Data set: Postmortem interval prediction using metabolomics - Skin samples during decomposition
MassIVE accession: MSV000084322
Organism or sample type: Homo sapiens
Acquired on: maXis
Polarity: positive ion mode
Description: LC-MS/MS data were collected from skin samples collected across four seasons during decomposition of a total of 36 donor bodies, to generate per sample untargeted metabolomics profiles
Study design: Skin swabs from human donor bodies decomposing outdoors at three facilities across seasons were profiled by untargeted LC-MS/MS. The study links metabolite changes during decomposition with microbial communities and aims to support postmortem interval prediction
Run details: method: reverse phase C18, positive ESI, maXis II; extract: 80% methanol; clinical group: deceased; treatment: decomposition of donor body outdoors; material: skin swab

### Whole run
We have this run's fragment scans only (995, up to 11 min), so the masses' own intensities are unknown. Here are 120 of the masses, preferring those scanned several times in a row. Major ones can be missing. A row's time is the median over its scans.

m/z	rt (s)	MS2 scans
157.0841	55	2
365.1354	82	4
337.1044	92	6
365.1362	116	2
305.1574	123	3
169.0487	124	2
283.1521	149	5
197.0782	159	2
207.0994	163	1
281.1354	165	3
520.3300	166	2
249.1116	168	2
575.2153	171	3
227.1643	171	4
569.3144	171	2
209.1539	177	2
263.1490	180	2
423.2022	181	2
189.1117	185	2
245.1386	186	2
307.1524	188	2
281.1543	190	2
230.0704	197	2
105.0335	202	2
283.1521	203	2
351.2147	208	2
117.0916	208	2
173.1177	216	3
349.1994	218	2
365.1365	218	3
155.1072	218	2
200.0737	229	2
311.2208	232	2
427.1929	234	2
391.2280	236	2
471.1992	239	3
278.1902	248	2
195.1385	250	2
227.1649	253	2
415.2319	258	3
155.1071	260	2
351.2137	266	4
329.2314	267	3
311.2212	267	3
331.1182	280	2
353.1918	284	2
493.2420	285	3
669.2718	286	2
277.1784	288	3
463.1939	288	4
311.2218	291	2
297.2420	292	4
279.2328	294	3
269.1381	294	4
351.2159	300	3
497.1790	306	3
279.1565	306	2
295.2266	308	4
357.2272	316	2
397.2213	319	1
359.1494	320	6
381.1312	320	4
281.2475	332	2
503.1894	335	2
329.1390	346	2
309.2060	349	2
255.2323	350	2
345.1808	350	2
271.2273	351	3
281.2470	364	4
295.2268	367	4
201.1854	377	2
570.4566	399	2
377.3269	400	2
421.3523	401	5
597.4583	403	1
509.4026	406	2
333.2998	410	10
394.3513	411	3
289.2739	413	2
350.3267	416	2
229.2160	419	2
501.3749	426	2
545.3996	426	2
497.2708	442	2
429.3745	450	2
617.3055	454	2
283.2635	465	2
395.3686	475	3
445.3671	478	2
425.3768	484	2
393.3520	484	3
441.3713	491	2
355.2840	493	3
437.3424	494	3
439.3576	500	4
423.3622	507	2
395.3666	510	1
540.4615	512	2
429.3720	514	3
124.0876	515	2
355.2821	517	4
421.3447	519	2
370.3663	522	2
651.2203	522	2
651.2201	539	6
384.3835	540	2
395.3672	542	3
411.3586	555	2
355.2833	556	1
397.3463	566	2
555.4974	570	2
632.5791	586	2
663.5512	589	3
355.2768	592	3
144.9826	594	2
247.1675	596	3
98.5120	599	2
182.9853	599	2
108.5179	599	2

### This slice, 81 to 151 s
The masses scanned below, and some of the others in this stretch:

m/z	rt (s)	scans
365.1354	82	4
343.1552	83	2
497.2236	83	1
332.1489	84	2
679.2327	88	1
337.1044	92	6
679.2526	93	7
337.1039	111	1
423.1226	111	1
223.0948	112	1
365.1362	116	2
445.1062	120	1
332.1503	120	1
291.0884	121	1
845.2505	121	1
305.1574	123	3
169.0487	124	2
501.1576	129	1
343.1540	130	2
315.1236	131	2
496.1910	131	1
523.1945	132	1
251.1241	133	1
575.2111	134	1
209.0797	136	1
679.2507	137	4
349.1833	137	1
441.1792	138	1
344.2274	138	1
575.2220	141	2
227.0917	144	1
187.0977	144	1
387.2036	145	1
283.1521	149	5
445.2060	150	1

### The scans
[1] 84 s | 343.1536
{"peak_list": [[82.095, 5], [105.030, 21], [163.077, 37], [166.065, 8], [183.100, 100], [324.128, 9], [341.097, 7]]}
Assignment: Best ion formula, uncertain: C20H23O5+. This scan alone may not settle the call. Much of the strong signal is not assigned to this ion.

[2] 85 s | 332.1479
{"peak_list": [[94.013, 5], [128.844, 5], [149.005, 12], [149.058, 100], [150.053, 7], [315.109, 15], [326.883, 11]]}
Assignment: Composition C18H22NO5+; not identified further. This scan alone may not settle the call. Much of the strong signal is not assigned to this ion.

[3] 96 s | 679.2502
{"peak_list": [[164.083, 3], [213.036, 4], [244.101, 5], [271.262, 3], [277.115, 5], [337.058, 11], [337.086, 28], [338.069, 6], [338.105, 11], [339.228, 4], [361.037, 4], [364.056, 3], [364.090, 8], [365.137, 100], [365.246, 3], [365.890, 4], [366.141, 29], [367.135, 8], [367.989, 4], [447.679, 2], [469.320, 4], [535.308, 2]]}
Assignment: Best ion formula, uncertain: C35H35N8O5S+. This scan alone may not settle the call.
Peak formulas, by exact mass: 244.101 C11H18NO3S+
Chance of each structure for C35H34N8O5S [M+H]+: [C-]#[N+]C(=Cc1cc2c(s1)-c1ccc(N(C)CCOC(=O)NCc3ccc(COc4nc(N)nc5nc[nH]c45)cc3)cc1C2(C)C)C(=O)OC: 0.17; COC(=O)C(C#N)=Cc1cc2c(s1)-c1ccc(N(C)CCOC(=O)NCc3ccc(COc4nc(N)nc5nc[nH]c45)cc3)cc1C2(C)C: 0.08; none of these: 0.75

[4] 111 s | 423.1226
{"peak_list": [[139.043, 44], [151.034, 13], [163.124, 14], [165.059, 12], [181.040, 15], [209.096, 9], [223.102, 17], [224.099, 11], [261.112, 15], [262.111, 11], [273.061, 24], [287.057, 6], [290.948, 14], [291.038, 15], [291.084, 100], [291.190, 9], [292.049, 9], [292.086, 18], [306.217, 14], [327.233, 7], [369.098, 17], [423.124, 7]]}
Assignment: Composition C20H23O10+; not identified further. This scan alone may not settle the call.

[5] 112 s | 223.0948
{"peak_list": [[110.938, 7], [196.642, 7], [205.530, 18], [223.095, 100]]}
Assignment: Best ion formula, uncertain: C12H15O4+. This scan alone may not settle the call.

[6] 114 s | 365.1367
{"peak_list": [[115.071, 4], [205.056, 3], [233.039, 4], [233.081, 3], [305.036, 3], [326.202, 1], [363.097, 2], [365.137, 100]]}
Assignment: Best ion formula, uncertain: C20H22NaO5+. Another ion of the same compound would help confirm this.

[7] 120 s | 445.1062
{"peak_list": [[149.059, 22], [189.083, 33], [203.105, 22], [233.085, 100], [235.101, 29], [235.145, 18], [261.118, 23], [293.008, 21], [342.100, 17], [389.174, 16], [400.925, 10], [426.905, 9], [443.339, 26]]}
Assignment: Composition C20H22NaO10+; not identified further. Another ion of the same compound would help confirm this.

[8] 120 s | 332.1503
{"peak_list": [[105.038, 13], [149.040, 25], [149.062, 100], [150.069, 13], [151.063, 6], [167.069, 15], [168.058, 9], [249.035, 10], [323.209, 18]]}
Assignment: Composition C18H22NO5+; not identified further. This scan alone may not settle the call. Much of the strong signal is not assigned to this ion.

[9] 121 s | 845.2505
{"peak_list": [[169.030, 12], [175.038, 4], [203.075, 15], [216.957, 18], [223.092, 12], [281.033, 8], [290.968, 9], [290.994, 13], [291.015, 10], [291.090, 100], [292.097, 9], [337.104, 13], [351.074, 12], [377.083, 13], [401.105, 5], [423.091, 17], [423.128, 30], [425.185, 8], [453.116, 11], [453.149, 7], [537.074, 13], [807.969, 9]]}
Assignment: Best ion formula, uncertain: C40H45O20+. Another ion of the same compound would help confirm this.
Peak formulas, by exact mass: 175.038 C10H7O3+; 291.015 C13H7O8+; 423.128 C20H23O10+; 425.185 C21H29O9+; 537.074 C19H21O18+

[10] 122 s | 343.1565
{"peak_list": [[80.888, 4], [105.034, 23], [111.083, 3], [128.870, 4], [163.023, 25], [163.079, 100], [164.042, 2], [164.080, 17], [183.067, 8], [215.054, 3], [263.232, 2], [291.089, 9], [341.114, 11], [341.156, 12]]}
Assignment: Composition C20H23O5+; not identified further. This scan alone may not settle the call. Much of the strong signal is not assigned to this ion.

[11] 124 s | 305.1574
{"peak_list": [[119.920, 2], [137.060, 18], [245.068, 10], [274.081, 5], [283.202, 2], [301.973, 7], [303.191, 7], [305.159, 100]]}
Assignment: Best ion formula, uncertain: C12H26NaO7+. Another ion of the same compound would help confirm this.

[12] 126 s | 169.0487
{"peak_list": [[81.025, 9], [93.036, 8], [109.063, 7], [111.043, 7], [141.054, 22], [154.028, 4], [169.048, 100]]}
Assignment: Ion C8H9O4+, likely [M+H]+ of C8H8O4; structure open.
Peak formulas, by exact mass: 111.043 C6H7O2+ (loss of C2H2O2); 141.054 C7H9O3+ (loss of CO); 169.048 precursor
Chance of each structure for C8H8O4 [M+H]+: 3-hydroxy-4-methoxy-6-oxocyclohexa-2,4-diene-1-carbaldehyde, COC1=CC(=O)C(C=O)C=C1O: 0.23; 3-[cyclopropyl(hydroxy)methylidene]oxolane-2,4-dione, O=C1COC(=O)C1=C(O)C1CC1: 0.08; 5-methoxy-1,3-benzodioxol-4-ol, COc1ccc2c(c1O)OCO2: 0.06; none of these: 0.63

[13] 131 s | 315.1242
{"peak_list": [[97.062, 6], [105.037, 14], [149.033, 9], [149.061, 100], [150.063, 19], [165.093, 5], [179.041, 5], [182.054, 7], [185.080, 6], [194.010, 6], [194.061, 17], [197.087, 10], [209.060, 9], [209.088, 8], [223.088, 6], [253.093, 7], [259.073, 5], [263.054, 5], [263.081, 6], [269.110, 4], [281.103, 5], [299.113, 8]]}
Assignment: Tentatively Diethylene glycol dibenzoate, O=C(OCCOCCOC(=O)c1ccccc1)c1ccccc1 or a related isomer (C18H18O5, [M+H]+). This scan alone may not settle the call.
Peak formulas, by exact mass: 149.061 C9H9O2+; 165.093 C10H13O2+; 185.080 C9H13O4+; 209.060 C14H9O2+
Chance of each structure for C18H18O5 [M+H]+: Diethylene glycol dibenzoate, O=C(OCCOCCOC(=O)c1ccccc1)c1ccccc1: 0.27; none of these: 0.73

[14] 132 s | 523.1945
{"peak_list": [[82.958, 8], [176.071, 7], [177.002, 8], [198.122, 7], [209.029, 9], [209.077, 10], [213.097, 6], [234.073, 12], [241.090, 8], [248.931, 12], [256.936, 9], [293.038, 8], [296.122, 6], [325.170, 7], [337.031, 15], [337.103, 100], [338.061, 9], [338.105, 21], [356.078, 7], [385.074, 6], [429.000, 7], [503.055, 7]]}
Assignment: Candidate ion formulas, none certain: C21H35N2O11S+, score 0.08.

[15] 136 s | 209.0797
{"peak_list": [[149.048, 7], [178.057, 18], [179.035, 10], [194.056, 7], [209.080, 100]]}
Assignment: Best ion formula, uncertain: C11H13O4+.

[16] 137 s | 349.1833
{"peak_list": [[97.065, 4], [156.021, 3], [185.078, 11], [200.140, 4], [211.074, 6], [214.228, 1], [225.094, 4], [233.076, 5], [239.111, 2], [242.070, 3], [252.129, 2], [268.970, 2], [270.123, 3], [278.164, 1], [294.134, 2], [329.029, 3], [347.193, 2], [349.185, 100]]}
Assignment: Composition C14H30NaO8+; not identified further. Another ion of the same compound would help confirm this.

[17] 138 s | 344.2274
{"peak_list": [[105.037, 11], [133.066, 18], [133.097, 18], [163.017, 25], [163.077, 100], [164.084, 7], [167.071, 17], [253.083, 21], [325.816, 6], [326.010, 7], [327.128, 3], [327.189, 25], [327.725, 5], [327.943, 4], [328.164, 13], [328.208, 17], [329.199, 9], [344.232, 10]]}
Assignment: [M+NH4]+ of C14H30O8, probably heptaethylene glycol, OCCOCCOCCOCCOCCOCCOCCO. Likely class: Organooxygen compounds. This scan alone may not settle the call.
Peak formulas, by exact mass: 133.066 C9H9O+; 163.077 C10H11O2+; 167.071 C9H11O3+
Chance of each structure for C14H30O8 [M+NH4]+: heptaethylene glycol, OCCOCCOCCOCCOCCOCCOCCO: 0.86; none of these: 0.14

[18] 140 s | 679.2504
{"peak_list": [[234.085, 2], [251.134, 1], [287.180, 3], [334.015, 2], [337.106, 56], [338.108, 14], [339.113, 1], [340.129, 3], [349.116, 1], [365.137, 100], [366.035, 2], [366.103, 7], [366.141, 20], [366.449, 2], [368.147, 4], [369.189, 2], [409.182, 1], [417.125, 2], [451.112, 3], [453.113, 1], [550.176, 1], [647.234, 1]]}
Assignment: Best ion formula, uncertain: C35H35N8O5S+. This scan alone may not settle the call.
Chance of each structure for C35H34N8O5S [M+H]+: [C-]#[N+]C(=Cc1cc2c(s1)-c1ccc(N(C)CCOC(=O)NCc3ccc(COc4nc(N)nc5nc[nH]c45)cc3)cc1C2(C)C)C(=O)OC: 0.24; COC(=O)C(C#N)=Cc1cc2c(s1)-c1ccc(N(C)CCOC(=O)NCc3ccc(COc4nc(N)nc5nc[nH]c45)cc3)cc1C2(C)C: 0.07; none of these: 0.69

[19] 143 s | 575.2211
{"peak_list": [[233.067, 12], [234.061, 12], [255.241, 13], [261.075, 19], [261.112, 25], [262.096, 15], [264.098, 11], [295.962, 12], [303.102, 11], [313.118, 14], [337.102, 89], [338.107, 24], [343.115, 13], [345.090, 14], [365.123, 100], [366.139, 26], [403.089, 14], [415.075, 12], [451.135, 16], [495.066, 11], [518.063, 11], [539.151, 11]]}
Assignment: Ion C31H36NaO9+, likely [M+Na]+ of C31H36O9; structure open. This scan alone may not settle the call.
Peak formulas, by exact mass: 233.067 C9H13O7+; 313.118 C20H18NaO2+; 337.102 C18H18NaO5+; 415.075 C22H16NaO7+

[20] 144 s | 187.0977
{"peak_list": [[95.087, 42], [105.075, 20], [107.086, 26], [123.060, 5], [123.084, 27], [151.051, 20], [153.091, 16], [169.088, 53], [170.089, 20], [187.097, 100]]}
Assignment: Ion C9H15O4+, likely [M+H]+ of C9H14O4; structure open. This scan alone may not settle the call.
Peak formulas, by exact mass: 95.087 C7H11+ (loss of C2H4O4); 107.086 C8H11+ (loss of CH4O4); 169.088 C9H13O3+ (loss of H2O); 187.097 precursor

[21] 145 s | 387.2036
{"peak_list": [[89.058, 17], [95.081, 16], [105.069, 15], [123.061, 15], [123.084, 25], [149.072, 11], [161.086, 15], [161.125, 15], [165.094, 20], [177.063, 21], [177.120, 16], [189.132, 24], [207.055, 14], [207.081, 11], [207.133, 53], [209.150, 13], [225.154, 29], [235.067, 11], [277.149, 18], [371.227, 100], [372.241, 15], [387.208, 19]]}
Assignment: Best ion formula, uncertain: C19H31O8+. This scan alone may not settle the call. Much of the strong signal is not assigned to this ion.

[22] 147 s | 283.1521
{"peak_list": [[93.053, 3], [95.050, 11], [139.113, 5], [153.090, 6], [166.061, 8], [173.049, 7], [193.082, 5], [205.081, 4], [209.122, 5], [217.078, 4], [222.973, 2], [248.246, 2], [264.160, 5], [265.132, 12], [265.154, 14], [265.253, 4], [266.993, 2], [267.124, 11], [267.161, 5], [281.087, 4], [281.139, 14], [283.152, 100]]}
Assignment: Best ion formula, uncertain: C15H23O5+. This scan alone may not settle the call.

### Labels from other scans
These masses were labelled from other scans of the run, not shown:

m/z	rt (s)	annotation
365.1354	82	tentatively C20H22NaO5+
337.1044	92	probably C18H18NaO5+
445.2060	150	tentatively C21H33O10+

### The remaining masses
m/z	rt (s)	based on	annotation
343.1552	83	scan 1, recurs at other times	tentatively C20H23O5+ (the spectrum may be mixed) (perhaps background, or a peak's tail)
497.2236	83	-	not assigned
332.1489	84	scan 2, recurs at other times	probably C18H22NO5+ (the spectrum may be mixed) (perhaps background, or a peak's tail)
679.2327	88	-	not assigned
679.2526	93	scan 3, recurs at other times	tentatively C35H35N8O5S+ (perhaps background, or a peak's tail)
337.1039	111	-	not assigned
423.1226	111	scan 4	probably C20H23O10+
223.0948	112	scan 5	tentatively C12H15O4+
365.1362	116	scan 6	tentatively C20H22NaO5+
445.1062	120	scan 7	probably C20H22NaO10+
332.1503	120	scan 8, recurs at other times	probably C18H22NO5+ (the spectrum may be mixed) (perhaps background, or a peak's tail)
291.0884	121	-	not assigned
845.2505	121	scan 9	tentatively C40H45O20+
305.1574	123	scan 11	tentatively C12H26NaO7+
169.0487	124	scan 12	probably C8H8O4 [M+H]+
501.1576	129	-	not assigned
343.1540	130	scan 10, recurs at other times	probably C20H23O5+ (the spectrum may be mixed) (perhaps background, or a peak's tail)
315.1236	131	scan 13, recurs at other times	tentatively Diethylene glycol dibenzoate or an isomer, C18H18O5 [M+H]+, usually a lab contaminant (perhaps background, or a peak's tail)
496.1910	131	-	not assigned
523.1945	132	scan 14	not assigned
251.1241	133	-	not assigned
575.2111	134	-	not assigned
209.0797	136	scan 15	tentatively C11H13O4+
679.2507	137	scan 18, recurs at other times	tentatively C35H35N8O5S+ (perhaps background, or a peak's tail)
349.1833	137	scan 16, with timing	probably [M+Na]+ of the molecule that gives 344.2274 (likely heptaethylene glycol), usually a lab contaminant
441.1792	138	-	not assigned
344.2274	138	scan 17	likely heptaethylene glycol, C14H30O8 [M+NH4]+, usually a lab contaminant
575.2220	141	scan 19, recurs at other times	probably C31H36O9 [M+Na]+ (perhaps background, or a peak's tail)
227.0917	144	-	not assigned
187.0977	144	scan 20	probably C9H14O4 [M+H]+
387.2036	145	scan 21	tentatively C19H31O8+ (the spectrum may be mixed)
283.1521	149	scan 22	tentatively C15H23O5+

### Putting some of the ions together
- At 138 s, 2 masses probably come from one molecule, likely heptaethylene glycol (C14H30O8), usually a lab contaminant: 344.2274 [M+NH4]+ and 349.1833 [M+Na]+.